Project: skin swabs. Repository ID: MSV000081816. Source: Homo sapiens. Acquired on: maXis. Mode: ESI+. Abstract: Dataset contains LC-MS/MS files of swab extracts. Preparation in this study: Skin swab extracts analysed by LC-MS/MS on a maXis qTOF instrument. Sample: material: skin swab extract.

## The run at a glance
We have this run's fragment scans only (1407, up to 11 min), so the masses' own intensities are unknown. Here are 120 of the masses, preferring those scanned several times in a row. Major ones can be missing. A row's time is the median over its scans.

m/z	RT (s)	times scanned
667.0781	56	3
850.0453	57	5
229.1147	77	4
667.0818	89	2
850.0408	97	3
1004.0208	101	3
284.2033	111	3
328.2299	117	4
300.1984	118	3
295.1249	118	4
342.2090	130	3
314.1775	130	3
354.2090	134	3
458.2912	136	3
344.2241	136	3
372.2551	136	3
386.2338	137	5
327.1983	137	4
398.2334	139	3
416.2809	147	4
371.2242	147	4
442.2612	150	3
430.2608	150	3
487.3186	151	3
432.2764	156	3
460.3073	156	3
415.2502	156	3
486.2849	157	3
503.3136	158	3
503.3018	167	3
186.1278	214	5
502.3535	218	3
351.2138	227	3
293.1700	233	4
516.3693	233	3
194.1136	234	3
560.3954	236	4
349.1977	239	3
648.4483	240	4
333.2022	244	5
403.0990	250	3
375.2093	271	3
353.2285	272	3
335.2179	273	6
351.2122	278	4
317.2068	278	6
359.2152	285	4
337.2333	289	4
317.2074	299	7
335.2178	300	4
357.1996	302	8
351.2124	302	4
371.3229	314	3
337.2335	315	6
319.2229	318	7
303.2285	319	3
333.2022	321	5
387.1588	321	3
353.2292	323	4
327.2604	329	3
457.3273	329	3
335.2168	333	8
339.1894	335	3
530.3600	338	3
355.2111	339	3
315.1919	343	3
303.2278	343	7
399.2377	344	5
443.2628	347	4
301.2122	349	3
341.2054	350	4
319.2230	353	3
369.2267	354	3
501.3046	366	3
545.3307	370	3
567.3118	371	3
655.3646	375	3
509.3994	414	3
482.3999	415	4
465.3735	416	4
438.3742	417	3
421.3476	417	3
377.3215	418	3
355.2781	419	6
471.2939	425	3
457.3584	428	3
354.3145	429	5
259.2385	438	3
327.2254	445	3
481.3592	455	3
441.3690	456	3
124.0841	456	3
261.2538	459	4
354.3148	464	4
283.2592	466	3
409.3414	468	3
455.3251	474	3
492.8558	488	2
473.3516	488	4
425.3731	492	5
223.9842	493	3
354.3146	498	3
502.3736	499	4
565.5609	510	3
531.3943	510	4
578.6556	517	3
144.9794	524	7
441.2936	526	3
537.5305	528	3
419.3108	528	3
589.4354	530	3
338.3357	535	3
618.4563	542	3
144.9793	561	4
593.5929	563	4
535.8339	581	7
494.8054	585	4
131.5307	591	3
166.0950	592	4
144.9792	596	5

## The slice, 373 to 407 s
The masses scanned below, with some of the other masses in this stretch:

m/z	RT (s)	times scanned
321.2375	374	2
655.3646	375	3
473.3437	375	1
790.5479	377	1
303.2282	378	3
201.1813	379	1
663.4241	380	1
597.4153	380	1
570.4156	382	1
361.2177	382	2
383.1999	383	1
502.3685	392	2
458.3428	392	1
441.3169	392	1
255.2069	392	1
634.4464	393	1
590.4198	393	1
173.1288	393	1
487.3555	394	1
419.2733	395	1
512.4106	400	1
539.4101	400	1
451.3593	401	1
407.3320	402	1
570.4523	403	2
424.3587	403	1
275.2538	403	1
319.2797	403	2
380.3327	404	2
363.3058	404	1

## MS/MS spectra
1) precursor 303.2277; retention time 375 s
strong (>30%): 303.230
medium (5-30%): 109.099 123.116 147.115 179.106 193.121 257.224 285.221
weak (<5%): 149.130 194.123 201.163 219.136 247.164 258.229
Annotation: Ion formula probably C20H31O2+.
Peaks: 303.230: C20H31O2+ (precursor); 285.221: C20H29O+; 257.224: C19H29+; 219.136: C14H19O2+; 201.163: C15H21+; 193.121: C12H17O2+; 179.106: C11H15O2+; 123.116: C9H15+; 109.099: C8H13+

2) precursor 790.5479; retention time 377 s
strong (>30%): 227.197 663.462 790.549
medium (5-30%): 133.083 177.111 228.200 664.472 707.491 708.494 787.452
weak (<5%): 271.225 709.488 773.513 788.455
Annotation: Ion formula probably C38H80NO15+. This scan alone may not settle the call. Some main peaks are unassigned, so the spectrum may be mixed.

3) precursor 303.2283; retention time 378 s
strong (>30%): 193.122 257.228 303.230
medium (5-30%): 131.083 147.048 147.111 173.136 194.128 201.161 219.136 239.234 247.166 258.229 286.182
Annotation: Ion formula C20H31O2+; adduct and structure open. This scan alone may not settle the call.

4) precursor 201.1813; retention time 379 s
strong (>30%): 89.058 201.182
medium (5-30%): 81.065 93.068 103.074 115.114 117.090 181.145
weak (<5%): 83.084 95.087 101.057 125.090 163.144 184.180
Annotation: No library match. No formula scored well. Small ions: 89.058 C4H9O2+, 83.084 C6H11+.

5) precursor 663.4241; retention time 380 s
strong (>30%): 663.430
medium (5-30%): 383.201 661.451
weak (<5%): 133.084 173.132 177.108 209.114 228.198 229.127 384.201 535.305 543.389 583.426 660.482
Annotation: Ion formula C32H64NaO12+; adduct and structure open. This ion alone may not settle the call.

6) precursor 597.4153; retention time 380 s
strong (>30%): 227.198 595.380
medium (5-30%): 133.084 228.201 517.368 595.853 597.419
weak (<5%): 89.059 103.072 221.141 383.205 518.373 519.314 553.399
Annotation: Likely formula C30H60O11 ([M+H]+, ion C30H61O11+). This scan alone may not settle the call.
Possible structures for C30H60O11 [M+H]+ (probability): CCCCCCCCCCCC(=O)OCCOCCOCCOCCOCCOCCOCCOCCOCCO (40%); not listed (60%)
Peaks: 597.419: C30H61O11+ (precursor); 517.368: C28H53O8+; 227.198: C14H27O2+

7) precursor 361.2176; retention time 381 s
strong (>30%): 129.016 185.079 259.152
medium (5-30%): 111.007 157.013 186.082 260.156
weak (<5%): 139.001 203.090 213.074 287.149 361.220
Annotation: [M+H]+ of C18H32O7, probably Tributyl citrate, CCCCOC(=O)CC(O)(CC(=O)OCCCC)C(=O)OCCCC. Likely class: Carboxylic acids and derivatives.
Possible structures for C18H32O7 [M+H]+ (probability): Tributyl citrate, CCCCOC(=O)CC(O)(CC(=O)OCCCC)C(=O)OCCCC (87%); not listed (13%)
Peaks: 361.220: C18H33O7+ (precursor); 259.152: C13H23O5+; 185.079: C9H13O4+; 157.013: C6H5O5+; 111.007: C5H3O3+

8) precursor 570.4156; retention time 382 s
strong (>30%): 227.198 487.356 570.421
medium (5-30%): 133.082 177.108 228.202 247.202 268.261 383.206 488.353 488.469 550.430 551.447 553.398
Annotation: Ion formula probably C28H60NO10+. This scan alone may not settle the call.

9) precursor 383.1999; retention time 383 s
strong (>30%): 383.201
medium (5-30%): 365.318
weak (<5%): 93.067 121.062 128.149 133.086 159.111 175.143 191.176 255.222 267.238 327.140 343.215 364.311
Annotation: Elutes with scan 7, and the two masses fit one molecule, C18H32O7, as [M+H]+ there and [M+Na]+ here. So this ion is probably C18H32NaO7+.

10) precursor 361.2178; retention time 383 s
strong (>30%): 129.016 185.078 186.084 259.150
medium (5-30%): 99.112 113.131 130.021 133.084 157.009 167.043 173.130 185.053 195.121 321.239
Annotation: Ion formula C18H33O7+; adduct and structure open. This scan alone may not settle the call. Some main peaks are unassigned, so the spectrum may be mixed.

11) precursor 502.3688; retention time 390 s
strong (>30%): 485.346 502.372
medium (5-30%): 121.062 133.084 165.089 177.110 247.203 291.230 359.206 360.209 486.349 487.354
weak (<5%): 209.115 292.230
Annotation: Likely formula C27H48O7 ([M+NH4]+, ion C27H52NO7+). Likely class: Benzene and substituted derivatives.
Possible structures for C27H48O7 [M+NH4]+ (probability): CCCCCCC(C)(C)c1ccc(OCCOCCOCCOCCOCCOCCO)cc1 (50%); not listed (50%)
Peaks: 502.372: C27H52NO7+ (precursor); 485.346: C27H49O7+; 359.206: C18H31O7+; 247.203: C17H27O+; 209.115: C12H17O3+; 165.089: C10H13O2+

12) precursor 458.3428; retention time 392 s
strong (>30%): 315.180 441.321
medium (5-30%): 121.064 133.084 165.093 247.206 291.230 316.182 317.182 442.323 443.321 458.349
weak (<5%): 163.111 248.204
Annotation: Likely formula C25H44O6 ([M+NH4]+, ion C25H48NO6+). Likely class: Benzene and substituted derivatives.
Possible structures for C25H44O6 [M+NH4]+ (probability): CCCCCCC(C)(C)c1ccc(OCCOCCOCCOCCOCCO)cc1 (50%); CCCCCCCCCc1ccc(OCCOCCOCCOCCOCCO)cc1 (6%); CCC(C)CCC(CC)c1ccc(OCCOCCOCCOCCOCCO)cc1 (4%); CCCCCC(C)(CC)c1ccc(OCCOCCOCCOCCOCCO)cc1 (4%); not listed (36%)
Peaks: 458.349: C25H48NO6+ (precursor); 441.321: C25H45O6+; 315.180: C16H27O6+; 247.206: C17H27O+; 121.064: C8H9O+

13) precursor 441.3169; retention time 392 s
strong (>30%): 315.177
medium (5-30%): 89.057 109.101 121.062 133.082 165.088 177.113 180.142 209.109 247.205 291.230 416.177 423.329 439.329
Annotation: Appears at about the same time as scan 12, and the two masses fit one molecule, C25H44O6, as [M+NH4]+ there and [M+H]+ here. So this ion is probably C25H45O6+.
Possible structures for C25H44O6 [M+H]+ (probability): CCCCCCC(C)(C)c1ccc(OCCOCCOCCOCCOCCO)cc1 (28%); CCCCCCCCCc1ccc(OCCOCCOCCOCCOCCO)cc1 (15%); not listed (57%)
Peaks: 315.177: C16H27O6+; 291.230: C19H31O2+; 247.205: C17H27O+; 109.101: C8H13+

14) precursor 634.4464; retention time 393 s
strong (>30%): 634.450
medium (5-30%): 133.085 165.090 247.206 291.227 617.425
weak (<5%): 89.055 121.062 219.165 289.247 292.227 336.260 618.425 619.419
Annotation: Ion formula probably C33H64NO10+.
Peaks: 634.450: C33H64NO10+ (precursor); 617.425: C33H61O10+; 292.227: C18H30NO2+; 247.206: C17H27O+; 165.090: C10H13O2+; 133.085: C6H13O3+

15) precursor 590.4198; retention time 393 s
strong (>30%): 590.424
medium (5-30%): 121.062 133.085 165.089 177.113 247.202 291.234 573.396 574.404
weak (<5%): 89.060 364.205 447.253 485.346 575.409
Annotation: [M+NH4]+ of C31H56O9, probably CCCCCCCCCc1ccc(OCCOCCOCCOCCOCCOCCOCCOCCO)cc1.
Possible structures for C31H56O9 [M+NH4]+ (probability): CCCCCCCCCc1ccc(OCCOCCOCCOCCOCCOCCOCCOCCO)cc1 (70%); not listed (30%)
Peaks: 590.424: C31H60NO9+ (precursor); 573.396: C31H57O9+; 485.346: C27H49O7+ from *OCCOCCOCCOCCOCCOCCOc1ccc(CCCCCCCCC)cc1; 447.253: C22H39O9+ from *c1ccc(OCCOCCOCCOCCOCCOCCOCCOCCO)cc1; 291.234: C19H31O2+ from *CCOCCOc1ccc(CCCCCCCCC)cc1

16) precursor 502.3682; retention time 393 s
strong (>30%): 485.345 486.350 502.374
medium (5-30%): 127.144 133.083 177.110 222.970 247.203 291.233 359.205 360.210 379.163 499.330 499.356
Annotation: Ion formula probably C27H52NO7+. This scan alone may not settle the call.
Possible structures for C27H48O7 [M+NH4]+ (probability): CCCCCCC(C)(C)c1ccc(OCCOCCOCCOCCOCCOCCO)cc1 (31%); not listed (69%)
Peaks: 502.374: C27H52NO7+ (precursor); 485.345: C27H49O7+; 359.205: C18H31O7+; 247.203: C17H27O+

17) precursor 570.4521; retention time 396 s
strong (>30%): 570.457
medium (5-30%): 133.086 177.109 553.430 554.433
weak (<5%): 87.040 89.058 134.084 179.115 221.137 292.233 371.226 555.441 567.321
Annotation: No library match. No formula scored well. Mass differences fit NH3 to 553.430. Small ions: 89.058 C4H9O2+.

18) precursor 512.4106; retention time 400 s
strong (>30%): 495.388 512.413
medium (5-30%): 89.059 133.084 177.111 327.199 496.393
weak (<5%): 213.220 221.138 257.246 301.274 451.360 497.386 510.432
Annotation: Tentatively Dodecylheptaglycol, CCCCCCCCCCCCOCCOCCOCCOCCOCCOCCOCCO or a related isomer (C26H54O8, [M+NH4]+). Likely class: Organooxygen compounds.
Peaks: 512.413: C26H58NO8+ (precursor); 495.388: C26H55O8+; 327.199: C14H31O8+; 257.246: C16H33O2+; 221.138: C10H21O5+; 177.111: C8H17O4+; 133.084: C6H13O3+; 89.059: C4H9O2+

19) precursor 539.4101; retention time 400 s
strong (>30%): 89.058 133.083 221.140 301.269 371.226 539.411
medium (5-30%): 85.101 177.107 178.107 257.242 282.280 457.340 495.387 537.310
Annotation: Ion formula probably C28H59O9+. This scan alone may not settle the call.

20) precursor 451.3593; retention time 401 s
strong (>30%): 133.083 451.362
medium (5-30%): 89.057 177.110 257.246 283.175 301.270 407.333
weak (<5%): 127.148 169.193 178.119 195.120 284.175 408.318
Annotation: Likely formula C24H50O7 ([M+H]+, ion C24H51O7+). Likely class: Organooxygen compounds.
Possible structures for C24H50O7 [M+H]+ (probability): Hexaethylene glycol monododecyl ether, CCCCCCCCCCCCOCCOCCOCCOCCOCCOCCO (46%); not listed (54%)
Peaks: 451.362: C24H51O7+ (precursor); 407.333: C22H47O6+; 301.270: C18H37O3+; 283.175: C12H27O7+; 257.246: C16H33O2+; 169.193: C12H25+; 127.148: C9H19+

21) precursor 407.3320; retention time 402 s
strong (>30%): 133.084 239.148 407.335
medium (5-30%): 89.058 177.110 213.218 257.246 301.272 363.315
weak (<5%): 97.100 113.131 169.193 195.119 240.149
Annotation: Ion formula C22H47O6+; adduct and structure open. This scan alone may not settle the call.

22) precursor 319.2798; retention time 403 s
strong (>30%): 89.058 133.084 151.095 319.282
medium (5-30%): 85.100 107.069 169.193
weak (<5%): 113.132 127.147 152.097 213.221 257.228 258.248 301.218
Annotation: Likely formula C18H38O4 ([M+H]+, ion C18H39O4+).
Possible structures for C18H38O4 [M+H]+ (probability): Triethylene Glycol Monododecyl Ether, CCCCCCCCCCCCOCCOCCOCCO (21%); not listed (79%)
Peaks: 319.282: C18H39O4+ (precursor); 151.095: C6H15O4+; 107.069: C4H11O3+; 85.100: C6H13+

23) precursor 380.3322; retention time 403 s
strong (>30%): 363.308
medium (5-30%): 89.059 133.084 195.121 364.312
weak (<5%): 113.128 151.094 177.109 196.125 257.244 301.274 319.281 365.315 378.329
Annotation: Likely 3,6,9,12-Tetraoxatetracosan-1-ol, CCCCCCCCCCCCOCCOCCOCCOCCO or a close isomer (C20H42O5, [M+NH4]+). Likely class: Organooxygen compounds.
Peaks: 363.308: C20H43O5+; 195.121: C8H19O5+

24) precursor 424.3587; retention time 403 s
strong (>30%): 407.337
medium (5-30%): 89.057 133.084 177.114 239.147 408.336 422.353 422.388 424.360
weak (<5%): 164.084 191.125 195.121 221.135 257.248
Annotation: Ion formula probably C22H50NO6+. This ion alone may not settle the call.
Peaks: 424.360: C22H50NO6+ (precursor); 408.336: C21H46NO6+; 407.337: C22H47O6+; 239.147: C10H23O6+

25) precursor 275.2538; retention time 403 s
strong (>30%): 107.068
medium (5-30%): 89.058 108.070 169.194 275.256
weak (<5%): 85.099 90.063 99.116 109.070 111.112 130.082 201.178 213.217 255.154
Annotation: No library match. No formula scored well. Small ions: 169.194 C12H25+, 89.058 C4H9O2+.

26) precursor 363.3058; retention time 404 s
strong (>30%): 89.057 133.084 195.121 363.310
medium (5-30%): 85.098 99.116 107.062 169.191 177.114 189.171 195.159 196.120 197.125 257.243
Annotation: Elutes with scan 23, and together they fit one molecule, C20H42O5, as [M+NH4]+ there and [M+H]+ here. The ion is then C20H43O5+.

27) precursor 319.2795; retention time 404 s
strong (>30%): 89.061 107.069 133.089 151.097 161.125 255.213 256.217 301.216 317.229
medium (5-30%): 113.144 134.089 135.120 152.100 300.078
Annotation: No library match. No formula scored well. Small ions: 107.069 C4H11O3+, 89.061 C4H9O2+.

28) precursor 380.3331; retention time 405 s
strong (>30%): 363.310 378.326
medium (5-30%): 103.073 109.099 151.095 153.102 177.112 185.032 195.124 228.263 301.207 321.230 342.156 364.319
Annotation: Tentatively 3,6,9,12-Tetraoxatetracosan-1-ol, CCCCCCCCCCCCOCCOCCOCCOCCO or a related isomer (C20H42O5, [M+NH4]+). Likely class: Organooxygen compounds. This scan alone may not settle the call.
Peaks: 363.310: C20H43O5+; 195.124: C8H19O5+; 151.095: C6H15O4+; 103.073: C5H11O2+

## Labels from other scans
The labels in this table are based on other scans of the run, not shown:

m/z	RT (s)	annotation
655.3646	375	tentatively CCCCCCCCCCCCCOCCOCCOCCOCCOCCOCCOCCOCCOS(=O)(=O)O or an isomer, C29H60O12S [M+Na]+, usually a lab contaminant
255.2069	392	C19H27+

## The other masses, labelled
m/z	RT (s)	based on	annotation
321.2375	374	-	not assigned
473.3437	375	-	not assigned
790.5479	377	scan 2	tentatively C38H80NO15+ (the spectrum may be mixed)
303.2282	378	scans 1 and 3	tentatively C20H31O2+
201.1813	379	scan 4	not assigned
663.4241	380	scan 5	probably C32H64NaO12+
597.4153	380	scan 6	probably C30H60O11 [M+H]+
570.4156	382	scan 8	tentatively C28H60NO10+
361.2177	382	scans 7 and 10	likely Tributyl citrate, C18H32O7 [M+H]+, usually a lab contaminant
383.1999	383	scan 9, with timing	probably [M+Na]+ of the molecule that gives 361.2177 (likely Tributyl citrate), usually a lab contaminant
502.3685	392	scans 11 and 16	probably C27H48O7 [M+NH4]+
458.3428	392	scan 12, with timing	probably [M+NH4]+ of the molecule that gives 441.3169 (C25H44O6)
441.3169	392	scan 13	probably C25H44O6 [M+H]+
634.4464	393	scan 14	tentatively C33H64NO10+
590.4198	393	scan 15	likely CCCCCCCCCc1ccc(OCCOCCOCCOCCOCCOCCOCCOCCO)cc1, C31H56O9 [M+NH4]+, usually a lab contaminant
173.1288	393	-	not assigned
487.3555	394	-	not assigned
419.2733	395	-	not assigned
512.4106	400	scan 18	tentatively Dodecylheptaglycol or an isomer, C26H54O8 [M+NH4]+, usually a lab contaminant
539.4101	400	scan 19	tentatively C28H59O9+
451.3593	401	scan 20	probably C24H50O7 [M+H]+, in a PEG-type series, so probably a contaminant
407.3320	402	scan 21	probably C22H47O6+, in a PEG-type series, so probably a contaminant
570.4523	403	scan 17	not assigned
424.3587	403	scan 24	tentatively C22H50NO6+
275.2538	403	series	probably an ethoxylated polymer, in a series 44.026 Da apart in neutral mass
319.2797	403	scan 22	probably C18H38O4 [M+H]+, in a PEG-type series, so probably a contaminant
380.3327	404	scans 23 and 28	likely 3,6,9,12-Tetraoxatetracosan-1-ol or an isomer, C20H42O5 [M+NH4]+, usually a lab contaminant
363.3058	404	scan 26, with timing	probably [M+H]+ of the molecule that gives 380.3327 (likely 3,6,9,12-Tetraoxatetracosan-1-ol or an isomer), usually a lab contaminant

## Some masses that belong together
- At 382 s, 2 masses probably come from one molecule, likely Tributyl citrate (C18H32O7), usually a lab contaminant: 361.2177 [M+H]+ and 383.1999 [M+Na]+.
- At 392 s, 2 masses probably come from one molecule, C25H44O6: 441.3169 [M+H]+ and 458.3428 [M+NH4]+.
- At 404 s, 2 masses probably come from one molecule, likely 3,6,9,12-Tetraoxatetracosan-1-ol or an isomer (C20H42O5), usually a lab contaminant: 380.3327 [M+NH4]+ and 363.3058 [M+H]+.